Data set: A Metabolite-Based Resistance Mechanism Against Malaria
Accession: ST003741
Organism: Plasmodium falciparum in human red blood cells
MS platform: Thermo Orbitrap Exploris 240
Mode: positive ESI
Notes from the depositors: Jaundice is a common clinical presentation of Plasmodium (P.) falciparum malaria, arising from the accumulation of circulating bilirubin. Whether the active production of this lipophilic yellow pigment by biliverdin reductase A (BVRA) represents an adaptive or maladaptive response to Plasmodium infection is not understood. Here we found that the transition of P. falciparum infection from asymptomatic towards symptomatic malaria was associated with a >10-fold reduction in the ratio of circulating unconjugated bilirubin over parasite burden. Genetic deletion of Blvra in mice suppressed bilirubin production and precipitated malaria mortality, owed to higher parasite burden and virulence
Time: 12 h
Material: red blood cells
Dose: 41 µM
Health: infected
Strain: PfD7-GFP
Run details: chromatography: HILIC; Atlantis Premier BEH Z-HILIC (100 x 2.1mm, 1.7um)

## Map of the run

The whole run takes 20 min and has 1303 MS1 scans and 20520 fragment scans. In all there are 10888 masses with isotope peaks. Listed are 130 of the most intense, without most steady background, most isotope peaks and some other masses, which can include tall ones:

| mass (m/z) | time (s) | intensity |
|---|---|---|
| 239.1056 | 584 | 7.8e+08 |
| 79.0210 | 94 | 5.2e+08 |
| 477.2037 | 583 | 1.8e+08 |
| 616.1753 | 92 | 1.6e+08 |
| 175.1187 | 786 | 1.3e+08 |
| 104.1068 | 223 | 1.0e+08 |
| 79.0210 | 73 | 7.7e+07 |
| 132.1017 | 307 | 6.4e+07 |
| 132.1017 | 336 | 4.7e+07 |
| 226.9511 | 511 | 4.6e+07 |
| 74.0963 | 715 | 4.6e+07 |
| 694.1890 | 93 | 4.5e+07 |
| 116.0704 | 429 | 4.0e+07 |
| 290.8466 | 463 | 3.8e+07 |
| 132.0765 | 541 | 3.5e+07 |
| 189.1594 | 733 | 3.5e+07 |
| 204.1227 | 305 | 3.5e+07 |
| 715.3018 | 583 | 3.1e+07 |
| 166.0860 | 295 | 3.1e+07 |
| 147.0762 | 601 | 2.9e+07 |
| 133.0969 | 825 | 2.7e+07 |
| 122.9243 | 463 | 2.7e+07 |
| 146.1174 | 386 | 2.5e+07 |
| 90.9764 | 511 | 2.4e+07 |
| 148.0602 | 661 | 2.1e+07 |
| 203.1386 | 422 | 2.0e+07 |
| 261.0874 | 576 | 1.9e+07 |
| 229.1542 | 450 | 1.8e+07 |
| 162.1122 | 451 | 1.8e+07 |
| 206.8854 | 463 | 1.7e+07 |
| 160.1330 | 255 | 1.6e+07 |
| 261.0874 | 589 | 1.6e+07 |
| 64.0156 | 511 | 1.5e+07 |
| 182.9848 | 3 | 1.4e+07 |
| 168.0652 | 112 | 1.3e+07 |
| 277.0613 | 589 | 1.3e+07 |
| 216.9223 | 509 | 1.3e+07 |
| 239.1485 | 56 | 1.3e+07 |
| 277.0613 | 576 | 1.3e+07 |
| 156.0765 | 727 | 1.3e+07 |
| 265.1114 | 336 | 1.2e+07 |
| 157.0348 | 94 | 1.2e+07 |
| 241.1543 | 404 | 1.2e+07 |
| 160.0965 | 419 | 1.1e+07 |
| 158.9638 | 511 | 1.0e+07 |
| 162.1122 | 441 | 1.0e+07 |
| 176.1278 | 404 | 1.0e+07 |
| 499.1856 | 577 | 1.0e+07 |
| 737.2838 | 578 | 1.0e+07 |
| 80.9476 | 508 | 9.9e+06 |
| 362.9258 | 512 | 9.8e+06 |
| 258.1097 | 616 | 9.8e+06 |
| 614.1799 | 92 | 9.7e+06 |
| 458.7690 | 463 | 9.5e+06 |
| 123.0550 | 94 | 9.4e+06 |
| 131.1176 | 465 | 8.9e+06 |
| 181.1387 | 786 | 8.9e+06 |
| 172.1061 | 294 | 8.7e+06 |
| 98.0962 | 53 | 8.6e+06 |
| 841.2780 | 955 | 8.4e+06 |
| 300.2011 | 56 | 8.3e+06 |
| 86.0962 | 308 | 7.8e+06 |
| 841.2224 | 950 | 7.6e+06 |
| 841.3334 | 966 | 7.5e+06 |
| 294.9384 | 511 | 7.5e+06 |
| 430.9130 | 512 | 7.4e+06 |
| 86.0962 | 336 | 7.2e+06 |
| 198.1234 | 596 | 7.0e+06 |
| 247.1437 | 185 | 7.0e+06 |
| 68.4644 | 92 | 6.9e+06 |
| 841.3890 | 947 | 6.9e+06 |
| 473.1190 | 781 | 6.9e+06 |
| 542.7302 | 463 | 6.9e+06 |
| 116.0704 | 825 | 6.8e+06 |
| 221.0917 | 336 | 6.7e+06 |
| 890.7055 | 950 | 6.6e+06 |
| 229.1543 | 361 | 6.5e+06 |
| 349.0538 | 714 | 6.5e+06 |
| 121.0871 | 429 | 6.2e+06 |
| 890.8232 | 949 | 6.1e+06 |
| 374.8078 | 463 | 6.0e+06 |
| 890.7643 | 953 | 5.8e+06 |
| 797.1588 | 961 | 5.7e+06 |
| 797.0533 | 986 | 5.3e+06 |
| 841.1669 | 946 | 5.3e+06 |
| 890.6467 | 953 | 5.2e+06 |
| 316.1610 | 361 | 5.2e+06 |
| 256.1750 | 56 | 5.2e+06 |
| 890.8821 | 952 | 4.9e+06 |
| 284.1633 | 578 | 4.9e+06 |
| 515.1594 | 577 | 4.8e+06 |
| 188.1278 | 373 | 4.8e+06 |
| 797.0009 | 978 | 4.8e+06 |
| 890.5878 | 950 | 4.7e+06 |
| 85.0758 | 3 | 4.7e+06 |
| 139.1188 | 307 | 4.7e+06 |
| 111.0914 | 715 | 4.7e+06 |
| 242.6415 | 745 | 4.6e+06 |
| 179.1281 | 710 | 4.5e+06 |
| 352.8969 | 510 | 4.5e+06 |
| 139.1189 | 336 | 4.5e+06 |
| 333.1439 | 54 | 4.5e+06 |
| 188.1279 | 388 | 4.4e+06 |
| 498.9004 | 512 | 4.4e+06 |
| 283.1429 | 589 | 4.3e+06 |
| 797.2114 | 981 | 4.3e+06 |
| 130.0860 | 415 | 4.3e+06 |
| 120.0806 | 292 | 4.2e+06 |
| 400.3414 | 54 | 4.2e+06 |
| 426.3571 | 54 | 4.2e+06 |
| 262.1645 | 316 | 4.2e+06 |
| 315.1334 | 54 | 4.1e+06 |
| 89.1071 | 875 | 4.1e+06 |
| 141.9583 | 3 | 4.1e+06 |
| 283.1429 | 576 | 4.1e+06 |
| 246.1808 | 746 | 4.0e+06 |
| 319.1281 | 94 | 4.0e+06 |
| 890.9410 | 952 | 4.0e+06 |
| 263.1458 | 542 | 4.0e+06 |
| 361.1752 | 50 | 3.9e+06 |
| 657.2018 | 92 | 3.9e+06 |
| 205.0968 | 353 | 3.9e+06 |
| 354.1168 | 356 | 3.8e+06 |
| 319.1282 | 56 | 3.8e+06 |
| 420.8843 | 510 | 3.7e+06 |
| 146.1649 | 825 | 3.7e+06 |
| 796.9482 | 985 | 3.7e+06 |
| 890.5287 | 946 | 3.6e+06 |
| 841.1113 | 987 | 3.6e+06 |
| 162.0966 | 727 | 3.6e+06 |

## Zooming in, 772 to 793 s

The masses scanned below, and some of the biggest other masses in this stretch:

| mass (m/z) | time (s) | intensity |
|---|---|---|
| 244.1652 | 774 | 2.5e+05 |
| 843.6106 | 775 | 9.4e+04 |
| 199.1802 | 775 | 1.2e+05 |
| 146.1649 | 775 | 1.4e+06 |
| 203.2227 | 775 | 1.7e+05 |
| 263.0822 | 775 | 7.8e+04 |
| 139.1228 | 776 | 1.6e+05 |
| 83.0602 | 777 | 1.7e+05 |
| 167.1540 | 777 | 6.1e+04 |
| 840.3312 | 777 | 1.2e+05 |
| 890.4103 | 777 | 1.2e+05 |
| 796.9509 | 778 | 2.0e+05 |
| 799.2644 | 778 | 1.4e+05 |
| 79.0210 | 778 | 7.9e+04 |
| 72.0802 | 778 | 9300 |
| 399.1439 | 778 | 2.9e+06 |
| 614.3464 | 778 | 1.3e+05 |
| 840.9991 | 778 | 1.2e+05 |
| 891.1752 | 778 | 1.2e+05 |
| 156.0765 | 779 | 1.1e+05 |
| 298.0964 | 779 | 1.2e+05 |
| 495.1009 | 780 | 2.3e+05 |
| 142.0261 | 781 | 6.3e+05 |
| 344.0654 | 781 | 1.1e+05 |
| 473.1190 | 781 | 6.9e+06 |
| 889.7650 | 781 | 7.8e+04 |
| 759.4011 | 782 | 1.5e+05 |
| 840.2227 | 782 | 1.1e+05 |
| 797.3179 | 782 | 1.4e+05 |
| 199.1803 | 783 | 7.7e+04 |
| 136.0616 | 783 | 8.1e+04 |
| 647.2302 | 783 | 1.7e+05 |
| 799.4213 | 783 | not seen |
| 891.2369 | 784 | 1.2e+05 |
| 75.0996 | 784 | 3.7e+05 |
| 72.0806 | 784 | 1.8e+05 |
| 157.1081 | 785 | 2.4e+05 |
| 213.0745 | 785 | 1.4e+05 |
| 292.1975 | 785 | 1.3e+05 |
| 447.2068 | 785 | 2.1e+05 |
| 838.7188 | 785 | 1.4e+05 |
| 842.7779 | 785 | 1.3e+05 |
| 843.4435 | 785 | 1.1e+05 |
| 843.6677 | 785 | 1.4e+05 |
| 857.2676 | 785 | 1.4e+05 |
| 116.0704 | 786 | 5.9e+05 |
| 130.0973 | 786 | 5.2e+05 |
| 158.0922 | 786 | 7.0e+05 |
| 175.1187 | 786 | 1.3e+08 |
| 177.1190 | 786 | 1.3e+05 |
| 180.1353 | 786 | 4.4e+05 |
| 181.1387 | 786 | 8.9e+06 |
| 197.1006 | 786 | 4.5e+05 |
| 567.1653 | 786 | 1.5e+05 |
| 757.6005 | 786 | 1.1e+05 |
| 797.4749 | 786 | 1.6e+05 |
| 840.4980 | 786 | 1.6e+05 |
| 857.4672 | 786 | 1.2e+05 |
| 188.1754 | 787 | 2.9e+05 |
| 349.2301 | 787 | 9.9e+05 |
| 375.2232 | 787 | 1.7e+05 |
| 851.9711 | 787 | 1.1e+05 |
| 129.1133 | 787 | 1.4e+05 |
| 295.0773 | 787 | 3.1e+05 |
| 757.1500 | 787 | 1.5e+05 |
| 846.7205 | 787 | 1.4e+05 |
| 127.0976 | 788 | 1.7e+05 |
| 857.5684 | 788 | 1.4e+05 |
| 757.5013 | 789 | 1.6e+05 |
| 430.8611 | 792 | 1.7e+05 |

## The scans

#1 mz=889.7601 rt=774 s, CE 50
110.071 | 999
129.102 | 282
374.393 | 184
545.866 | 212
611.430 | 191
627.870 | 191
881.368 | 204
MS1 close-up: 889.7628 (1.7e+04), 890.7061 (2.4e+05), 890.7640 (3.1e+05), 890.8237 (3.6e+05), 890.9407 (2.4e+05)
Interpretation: Low-mass fragments fit 129.102 C6H13N2O+, 110.071 C5H8N3+. Possible markers: 110.071 (histidine immonium). The spectrum may be mixed.

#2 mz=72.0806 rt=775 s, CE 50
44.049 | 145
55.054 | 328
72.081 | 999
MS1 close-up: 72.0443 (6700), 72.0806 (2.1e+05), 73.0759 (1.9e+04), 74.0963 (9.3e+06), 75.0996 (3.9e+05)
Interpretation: Likely formula C4H9N ([M+H]+, ion C4H10N+).
Peaks:
  m/z 44.049 C2H6N+ loss of C2H4
  m/z 55.054 C4H7+ loss of NH3
  m/z 72.081 precursor
Chance of each structure:
  Pyrrolidine, C1CCNC1 as [M+H]+ 22%
  1-aminobutan-2-ol, CCC(O)CN as [M+H-H2O]+ 3%
  other 75%

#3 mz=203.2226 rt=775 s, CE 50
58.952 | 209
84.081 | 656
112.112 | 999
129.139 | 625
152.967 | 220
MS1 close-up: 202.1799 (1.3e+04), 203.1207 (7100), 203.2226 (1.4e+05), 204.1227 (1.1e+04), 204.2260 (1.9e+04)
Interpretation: Likely formula C10H26N4 ([M+H]+, ion C10H27N4+). Some main peaks are unassigned, so the spectrum may be mixed.

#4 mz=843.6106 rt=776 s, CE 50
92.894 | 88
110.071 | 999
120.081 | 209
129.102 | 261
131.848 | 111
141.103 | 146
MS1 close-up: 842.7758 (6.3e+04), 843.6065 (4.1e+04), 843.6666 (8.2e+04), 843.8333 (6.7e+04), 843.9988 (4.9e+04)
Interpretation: Low-mass fragments fit 129.102 C6H13N2O+, 120.081 C8H10N+, 110.071 C5H8N3+. Possible markers: 120.081 (phenylalanine immonium), 110.071 (histidine immonium). The spectrum may be mixed.

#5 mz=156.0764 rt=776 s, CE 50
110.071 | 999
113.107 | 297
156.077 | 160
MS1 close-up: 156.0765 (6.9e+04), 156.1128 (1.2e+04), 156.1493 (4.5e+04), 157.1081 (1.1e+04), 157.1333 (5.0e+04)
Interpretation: Likely formula C6H9N3O2 ([M+H]+, ion C6H10N3O2+). A better scan would help confirm this.
Peaks:
  m/z 110.071 C5H8N3+ loss of CH2O2
  m/z 156.077 precursor
Chance of each structure for C6H9N3O2 [M+H]+:
  histidine, NC(Cc1c[nH]cn1)C(=O)O 31%
  other 69%

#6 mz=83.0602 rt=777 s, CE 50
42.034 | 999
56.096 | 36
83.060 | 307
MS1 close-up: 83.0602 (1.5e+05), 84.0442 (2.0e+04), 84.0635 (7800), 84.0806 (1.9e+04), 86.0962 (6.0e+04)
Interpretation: Ion formula C4H7N2+; adduct and structure open. A better scan would help confirm this.
Peaks:
  m/z 42.034 C2H4N+ loss of C2H3N
  m/z 83.060 precursor

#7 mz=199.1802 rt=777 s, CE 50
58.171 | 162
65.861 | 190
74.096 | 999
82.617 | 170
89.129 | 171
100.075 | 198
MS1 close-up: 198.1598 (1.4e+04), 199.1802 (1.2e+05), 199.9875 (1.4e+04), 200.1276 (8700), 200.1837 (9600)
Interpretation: Likely formula C11H22N2O ([M+H]+, ion C11H23N2O+). Likely class: Organic carbonic acids and derivatives.
Peaks:
  m/z 74.096 C4H12N+ loss of C7H11NO
  m/z 100.075 C5H10NO+ loss of C6H13N
Chance of each structure for C11H22N2O [M+H]+:
  3-cyclohexyl-1,1-diethylurea, CCN(CC)C(=O)NC1CCCCC1 21%
  other 79%

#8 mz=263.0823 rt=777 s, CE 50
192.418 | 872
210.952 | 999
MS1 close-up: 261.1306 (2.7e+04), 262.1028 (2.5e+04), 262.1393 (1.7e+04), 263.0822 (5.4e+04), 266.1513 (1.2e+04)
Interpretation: Best ion formula, uncertain: C8H20KN2O3S+. This ion alone may not settle the call. Some main peaks are unassigned, so the spectrum may be mixed.

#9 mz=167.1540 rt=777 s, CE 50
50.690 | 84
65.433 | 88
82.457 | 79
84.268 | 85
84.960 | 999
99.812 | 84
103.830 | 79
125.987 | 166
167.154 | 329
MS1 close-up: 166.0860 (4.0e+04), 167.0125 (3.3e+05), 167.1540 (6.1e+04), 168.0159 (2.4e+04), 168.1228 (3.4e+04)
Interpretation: Likely inorganic or metal-containing ion. A better scan would help confirm this. The spectrum may be mixed.

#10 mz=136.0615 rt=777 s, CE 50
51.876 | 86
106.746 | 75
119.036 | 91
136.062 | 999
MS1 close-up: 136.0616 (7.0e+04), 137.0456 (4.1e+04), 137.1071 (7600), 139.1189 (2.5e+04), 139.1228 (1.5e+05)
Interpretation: Ion formula C5H6N5+; adduct and structure open. A better scan would help confirm this.

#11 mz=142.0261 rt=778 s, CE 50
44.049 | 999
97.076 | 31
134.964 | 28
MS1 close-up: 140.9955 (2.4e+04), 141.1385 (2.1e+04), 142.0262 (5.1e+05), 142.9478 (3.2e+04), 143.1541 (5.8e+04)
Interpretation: [M+H]+ of C2H8NO4P; a weak lead is Ethanolamine phosphate, NCCOP(=O)(O)O or something close to it. Likely class: Organic phosphoric acids and derivatives.
Peaks:
  m/z 44.049 C2H6N+ loss of H3PO4
Chance of each structure for C2H8NO4P [M+H]+:
  Ethanolamine phosphate, NCCOP(=O)(O)O 34%
  other 66%

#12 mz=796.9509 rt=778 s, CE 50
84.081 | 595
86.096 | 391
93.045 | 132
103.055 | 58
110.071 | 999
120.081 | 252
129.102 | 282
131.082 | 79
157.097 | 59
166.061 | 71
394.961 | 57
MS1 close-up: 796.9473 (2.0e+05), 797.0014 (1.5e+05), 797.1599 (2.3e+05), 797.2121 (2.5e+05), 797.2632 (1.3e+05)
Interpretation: Low-mass fragments fit 157.097 C7H13N2O2+, 131.082 C5H11N2O2+, 129.102 C6H13N2O+, 120.081 C8H10N+, 110.071 C5H8N3+, 103.055 C8H7+, 93.045 C5H5N2+, 86.096 C5H12N+, 84.081 C5H10N+. Possible markers: 120.081 (phenylalanine immonium), 110.071 (histidine immonium), 86.096 (leucine or isoleucine immonium). The spectrum may be mixed.

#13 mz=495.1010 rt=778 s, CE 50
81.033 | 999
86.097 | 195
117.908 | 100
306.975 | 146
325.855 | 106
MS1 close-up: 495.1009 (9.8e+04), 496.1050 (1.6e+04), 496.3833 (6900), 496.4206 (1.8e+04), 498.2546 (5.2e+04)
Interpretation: Likely formula C14H26N4O10P2 ([M+Na]+, ion C14H26N4NaO10P2+). Likely class: Organooxygen compounds. This ion alone may not settle the call.
Peaks:
  m/z 81.033 C5H5O+
  m/z 86.097 C5H12N+

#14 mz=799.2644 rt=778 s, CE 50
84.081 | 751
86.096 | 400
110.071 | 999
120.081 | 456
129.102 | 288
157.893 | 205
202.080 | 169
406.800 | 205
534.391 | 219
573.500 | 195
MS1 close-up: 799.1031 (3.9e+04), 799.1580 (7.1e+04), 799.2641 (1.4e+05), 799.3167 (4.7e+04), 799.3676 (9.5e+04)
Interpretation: Low-mass fragments fit 129.102 C6H13N2O+, 120.081 C8H10N+, 110.071 C5H8N3+, 86.096 C5H12N+, 84.081 C5H10N+. Possible markers: 120.081 (phenylalanine immonium), 110.071 (histidine immonium), 86.096 (leucine or isoleucine immonium). The spectrum may be mixed.

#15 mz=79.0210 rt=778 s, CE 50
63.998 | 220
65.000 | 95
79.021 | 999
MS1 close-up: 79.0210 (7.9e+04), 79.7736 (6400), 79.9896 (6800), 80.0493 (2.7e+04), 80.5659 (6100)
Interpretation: [M+H]+ of C2H6OS, probably Dimethyl sulfoxide, C[S+](C)[O-]. A better scan would help confirm this.
Chance of each structure for C2H6OS [M+H]+:
  Dimethyl sulfoxide, C[S+](C)[O-] 84%
  other 16%

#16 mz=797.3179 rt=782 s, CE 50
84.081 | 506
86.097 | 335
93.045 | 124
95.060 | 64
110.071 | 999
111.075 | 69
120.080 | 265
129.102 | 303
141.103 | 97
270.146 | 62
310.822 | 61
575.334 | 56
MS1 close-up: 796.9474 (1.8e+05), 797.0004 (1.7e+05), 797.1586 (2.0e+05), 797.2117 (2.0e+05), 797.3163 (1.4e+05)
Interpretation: Low-mass fragments fit 129.102 C6H13N2O+, 120.080 C8H10N+, 110.071 C5H8N3+, 95.060 C5H7N2+, 93.045 C5H5N2+, 86.097 C5H12N+, 84.081 C5H10N+. Possible markers: 120.080 (phenylalanine immonium), 110.071 (histidine immonium), 86.097 (leucine or isoleucine immonium). The spectrum may be mixed.

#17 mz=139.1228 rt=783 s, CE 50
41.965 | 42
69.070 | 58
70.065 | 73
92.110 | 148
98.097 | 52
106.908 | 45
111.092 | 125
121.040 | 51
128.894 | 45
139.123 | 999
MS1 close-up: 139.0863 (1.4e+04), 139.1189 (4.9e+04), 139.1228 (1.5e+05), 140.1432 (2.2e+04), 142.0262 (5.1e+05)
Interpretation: Ion formula C8H15N2+; adduct and structure open.

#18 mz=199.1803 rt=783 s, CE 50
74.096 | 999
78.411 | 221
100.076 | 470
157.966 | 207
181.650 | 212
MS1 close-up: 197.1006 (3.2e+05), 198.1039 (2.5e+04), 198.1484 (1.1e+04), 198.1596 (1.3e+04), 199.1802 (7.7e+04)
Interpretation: Likely formula C11H22N2O ([M+H]+, ion C11H23N2O+). Likely class: Organic carbonic acids and derivatives.
Peaks:
  m/z 74.096 C4H12N+ loss of C7H11NO
  m/z 100.076 C5H10NO+ loss of C6H13N
Chance of each structure for C11H22N2O [M+H]+:
  3-cyclohexyl-1,1-diethylurea, CCN(CC)C(=O)NC1CCCCC1 44%
  other 56%

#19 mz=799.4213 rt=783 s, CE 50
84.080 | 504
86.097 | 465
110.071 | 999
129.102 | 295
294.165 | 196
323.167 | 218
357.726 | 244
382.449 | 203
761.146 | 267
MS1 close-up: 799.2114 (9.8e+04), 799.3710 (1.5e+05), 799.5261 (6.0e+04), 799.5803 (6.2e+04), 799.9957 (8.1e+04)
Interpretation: Low-mass fragments fit 129.102 C6H13N2O+, 110.071 C5H8N3+, 86.097 C5H12N+, 84.080 C5H10N+. Possible markers: 110.071 (histidine immonium), 86.097 (leucine or isoleucine immonium), 84.080 (lysine or pipecolate immonium).

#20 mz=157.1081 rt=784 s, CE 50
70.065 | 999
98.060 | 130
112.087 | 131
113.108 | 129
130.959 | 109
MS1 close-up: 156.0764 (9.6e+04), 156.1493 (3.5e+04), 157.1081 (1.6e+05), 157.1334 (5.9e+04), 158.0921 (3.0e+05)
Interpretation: Ion formula C6H13N4O+; adduct and structure open.
Peaks:
  m/z 70.065 C4H8N+ loss of C2H5N3O
  m/z 98.060 C5H8NO+ loss of CH5N3
  m/z 112.087 C5H10N3+ loss of CH3NO

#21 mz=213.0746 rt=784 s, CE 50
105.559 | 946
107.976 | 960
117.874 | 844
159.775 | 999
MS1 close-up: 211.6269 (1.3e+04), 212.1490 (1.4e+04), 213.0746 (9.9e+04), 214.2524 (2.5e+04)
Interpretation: Ion formula C6H14KN4O2+; adduct and structure open. This ion alone may not settle the call. Some main peaks are unassigned, so the spectrum may be mixed.

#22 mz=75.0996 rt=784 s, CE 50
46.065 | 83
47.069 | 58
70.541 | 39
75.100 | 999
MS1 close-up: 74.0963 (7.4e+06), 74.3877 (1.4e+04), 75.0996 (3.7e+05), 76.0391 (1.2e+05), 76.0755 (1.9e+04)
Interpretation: Ion formula C4H12N+; adduct and structure open. What was isolated is the M+1 isotope of that ion.

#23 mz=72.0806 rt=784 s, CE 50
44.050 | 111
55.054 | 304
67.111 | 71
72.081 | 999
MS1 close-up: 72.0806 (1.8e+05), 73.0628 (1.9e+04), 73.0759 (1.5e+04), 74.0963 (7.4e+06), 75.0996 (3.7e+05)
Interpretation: Likely formula C4H9N ([M+H]+, ion C4H10N+).
Peaks:
  m/z 44.050 C2H6N+ loss of C2H4
  m/z 55.054 C4H7+ loss of NH3
  m/z 72.081 precursor
Chance of each structure:
  Pyrrolidine, C1CCNC1 as [M+H]+ 22%
  1-aminobutan-2-ol, CCC(O)CN as [M+H-H2O]+ 3%
  other 75%

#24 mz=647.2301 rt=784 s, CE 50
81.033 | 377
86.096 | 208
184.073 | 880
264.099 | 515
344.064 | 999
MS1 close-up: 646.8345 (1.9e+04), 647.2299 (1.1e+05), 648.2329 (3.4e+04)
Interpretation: Low-mass fragments fit 86.096 C5H12N+, 81.033 C5H5O+.

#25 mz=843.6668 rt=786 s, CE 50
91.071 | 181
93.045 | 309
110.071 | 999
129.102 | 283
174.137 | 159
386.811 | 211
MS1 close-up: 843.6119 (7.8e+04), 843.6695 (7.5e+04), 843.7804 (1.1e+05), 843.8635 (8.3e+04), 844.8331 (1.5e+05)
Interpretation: Low-mass fragments fit 129.102 C6H13N2O+, 110.071 C5H8N3+, 93.045 C5H5N2+. Possible markers: 110.071 (histidine immonium). The spectrum may be mixed.

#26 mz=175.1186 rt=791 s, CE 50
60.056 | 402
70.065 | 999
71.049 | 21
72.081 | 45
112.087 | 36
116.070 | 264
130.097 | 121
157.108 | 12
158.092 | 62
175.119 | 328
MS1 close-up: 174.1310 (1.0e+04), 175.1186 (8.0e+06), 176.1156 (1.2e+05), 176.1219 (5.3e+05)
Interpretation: Comes out with scan 21, and together they fit one molecule, C6H14N4O2, as [M+K]+ there and [M+H]+ here. Putatively Arginine (C6H14N4O2, [M+H]+): N=C(N)NCCCC(N)C(=O)O.
Peaks:
  m/z 70.065 C4H8N+ loss of C2H7N3O2
  m/z 71.049 C4H7O+ loss of C2H8N4O
  m/z 72.081 C4H10N+ loss of C2H5N3O2
  m/z 112.087 C5H10N3+ loss of CH5NO2
  m/z 116.070 C5H10NO2+ (piece *CCCC(N)C(=O)O)
  m/z 130.097 C5H12N3O+ loss of CH3NO
  m/z 158.092 C6H12N3O2+ loss of NH3
  m/z 175.119 precursor

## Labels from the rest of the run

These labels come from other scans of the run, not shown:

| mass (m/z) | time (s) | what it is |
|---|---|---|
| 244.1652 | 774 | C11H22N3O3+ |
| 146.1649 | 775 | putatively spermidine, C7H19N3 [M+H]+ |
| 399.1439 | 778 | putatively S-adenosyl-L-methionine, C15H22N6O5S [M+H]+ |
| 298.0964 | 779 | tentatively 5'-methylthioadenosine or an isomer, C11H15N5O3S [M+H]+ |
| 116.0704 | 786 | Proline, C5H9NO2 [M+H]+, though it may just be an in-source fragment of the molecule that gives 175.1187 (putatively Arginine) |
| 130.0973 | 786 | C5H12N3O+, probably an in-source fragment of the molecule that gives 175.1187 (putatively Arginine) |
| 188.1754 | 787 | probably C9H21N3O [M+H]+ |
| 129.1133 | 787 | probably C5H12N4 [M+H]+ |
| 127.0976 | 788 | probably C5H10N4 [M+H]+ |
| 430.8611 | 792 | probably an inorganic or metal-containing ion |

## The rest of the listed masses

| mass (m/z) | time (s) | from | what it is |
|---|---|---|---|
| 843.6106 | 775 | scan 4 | no label |
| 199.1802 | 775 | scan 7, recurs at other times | probably C11H22N2O [M+H]+ (perhaps background, or a peak's tail) |
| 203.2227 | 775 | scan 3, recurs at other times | probably C10H26N4 [M+H]+ (the spectrum may be mixed) (perhaps background, or a peak's tail) |
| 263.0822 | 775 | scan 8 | tentatively C8H20KN2O3S+ (the spectrum may be mixed) |
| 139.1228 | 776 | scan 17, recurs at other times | probably C8H15N2+ (perhaps background, or a peak's tail) |
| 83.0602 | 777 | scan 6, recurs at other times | probably C4H7N2+ (perhaps background, or a peak's tail) |
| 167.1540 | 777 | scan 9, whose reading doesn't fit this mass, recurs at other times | no label (perhaps background, or a peak's tail) |
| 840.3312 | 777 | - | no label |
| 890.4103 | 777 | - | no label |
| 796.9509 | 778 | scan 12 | no label |
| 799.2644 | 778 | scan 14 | no label |
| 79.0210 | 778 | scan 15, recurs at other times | likely Dimethyl sulfoxide, C2H6OS [M+H]+, usually a lab contaminant (perhaps background, or a peak's tail) |
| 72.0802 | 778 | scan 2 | probably C4H9N [M+H]+ |
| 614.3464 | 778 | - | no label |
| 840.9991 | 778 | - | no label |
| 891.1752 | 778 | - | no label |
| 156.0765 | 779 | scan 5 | probably C6H9N3O2 [M+H]+ |
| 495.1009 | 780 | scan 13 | probably C14H26N4O10P2 [M+Na]+ |
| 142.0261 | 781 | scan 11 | tentatively Ethanolamine phosphate or an isomer, C2H8NO4P [M+H]+ |
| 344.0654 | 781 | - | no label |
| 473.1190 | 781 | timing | probably [M+H]+ of the molecule that gives 495.1009 (C14H26N4O10P2) |
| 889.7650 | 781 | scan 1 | no label |
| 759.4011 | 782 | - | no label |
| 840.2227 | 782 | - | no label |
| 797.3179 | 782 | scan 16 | no label |
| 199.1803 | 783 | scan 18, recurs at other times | probably C11H22N2O [M+H]+ (perhaps background, or a peak's tail) |
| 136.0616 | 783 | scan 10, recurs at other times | probably C5H6N5+ (perhaps background, or a peak's tail) |
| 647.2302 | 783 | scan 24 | no label |
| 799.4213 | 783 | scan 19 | no label |
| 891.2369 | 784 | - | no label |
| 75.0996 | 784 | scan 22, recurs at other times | perhaps an isotope peak of C4H12N+ (perhaps background, or a peak's tail) |
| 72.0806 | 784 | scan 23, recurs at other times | probably C4H9N [M+H]+ (perhaps background, or a peak's tail) |
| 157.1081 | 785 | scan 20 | C6H13N4O+ |
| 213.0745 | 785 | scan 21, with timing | probably [M+K]+ of the molecule that gives 175.1187 (putatively Arginine) |
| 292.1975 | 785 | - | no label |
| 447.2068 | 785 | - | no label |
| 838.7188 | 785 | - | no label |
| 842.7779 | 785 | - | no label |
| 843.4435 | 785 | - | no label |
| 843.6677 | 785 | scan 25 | no label |
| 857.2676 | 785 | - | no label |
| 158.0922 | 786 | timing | probably [M+H-NH3]+ of the molecule that gives 175.1187 (putatively Arginine) |
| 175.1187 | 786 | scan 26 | putatively Arginine, C6H14N4O2 [M+H]+ |
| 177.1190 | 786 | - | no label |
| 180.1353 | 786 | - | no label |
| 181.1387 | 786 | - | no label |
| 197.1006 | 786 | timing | probably [M+Na]+ of the molecule that gives 175.1187 (putatively Arginine) |
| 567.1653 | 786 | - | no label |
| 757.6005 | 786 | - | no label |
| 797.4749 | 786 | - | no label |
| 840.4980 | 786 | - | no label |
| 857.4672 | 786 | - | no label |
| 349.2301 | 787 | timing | probably [2M+H]+ of the molecule that gives 175.1187 (putatively Arginine) |
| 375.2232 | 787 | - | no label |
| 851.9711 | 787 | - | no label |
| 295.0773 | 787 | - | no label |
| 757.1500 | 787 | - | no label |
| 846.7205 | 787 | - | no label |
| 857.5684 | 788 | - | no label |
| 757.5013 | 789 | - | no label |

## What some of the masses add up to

- At 780 s, 2 masses probably come from one molecule, C14H26N4O10P2: 495.1009 [M+Na]+ and 473.1190 [M+H]+.
- At 786 s, 6 masses probably come from one molecule, putatively Arginine (C6H14N4O2): 175.1187 [M+H]+, 197.1006 [M+Na]+, 213.0745 [M+K]+, 349.2301 [2M+H]+, 158.0922 [M+H-NH3]+ and 130.0973 fragment.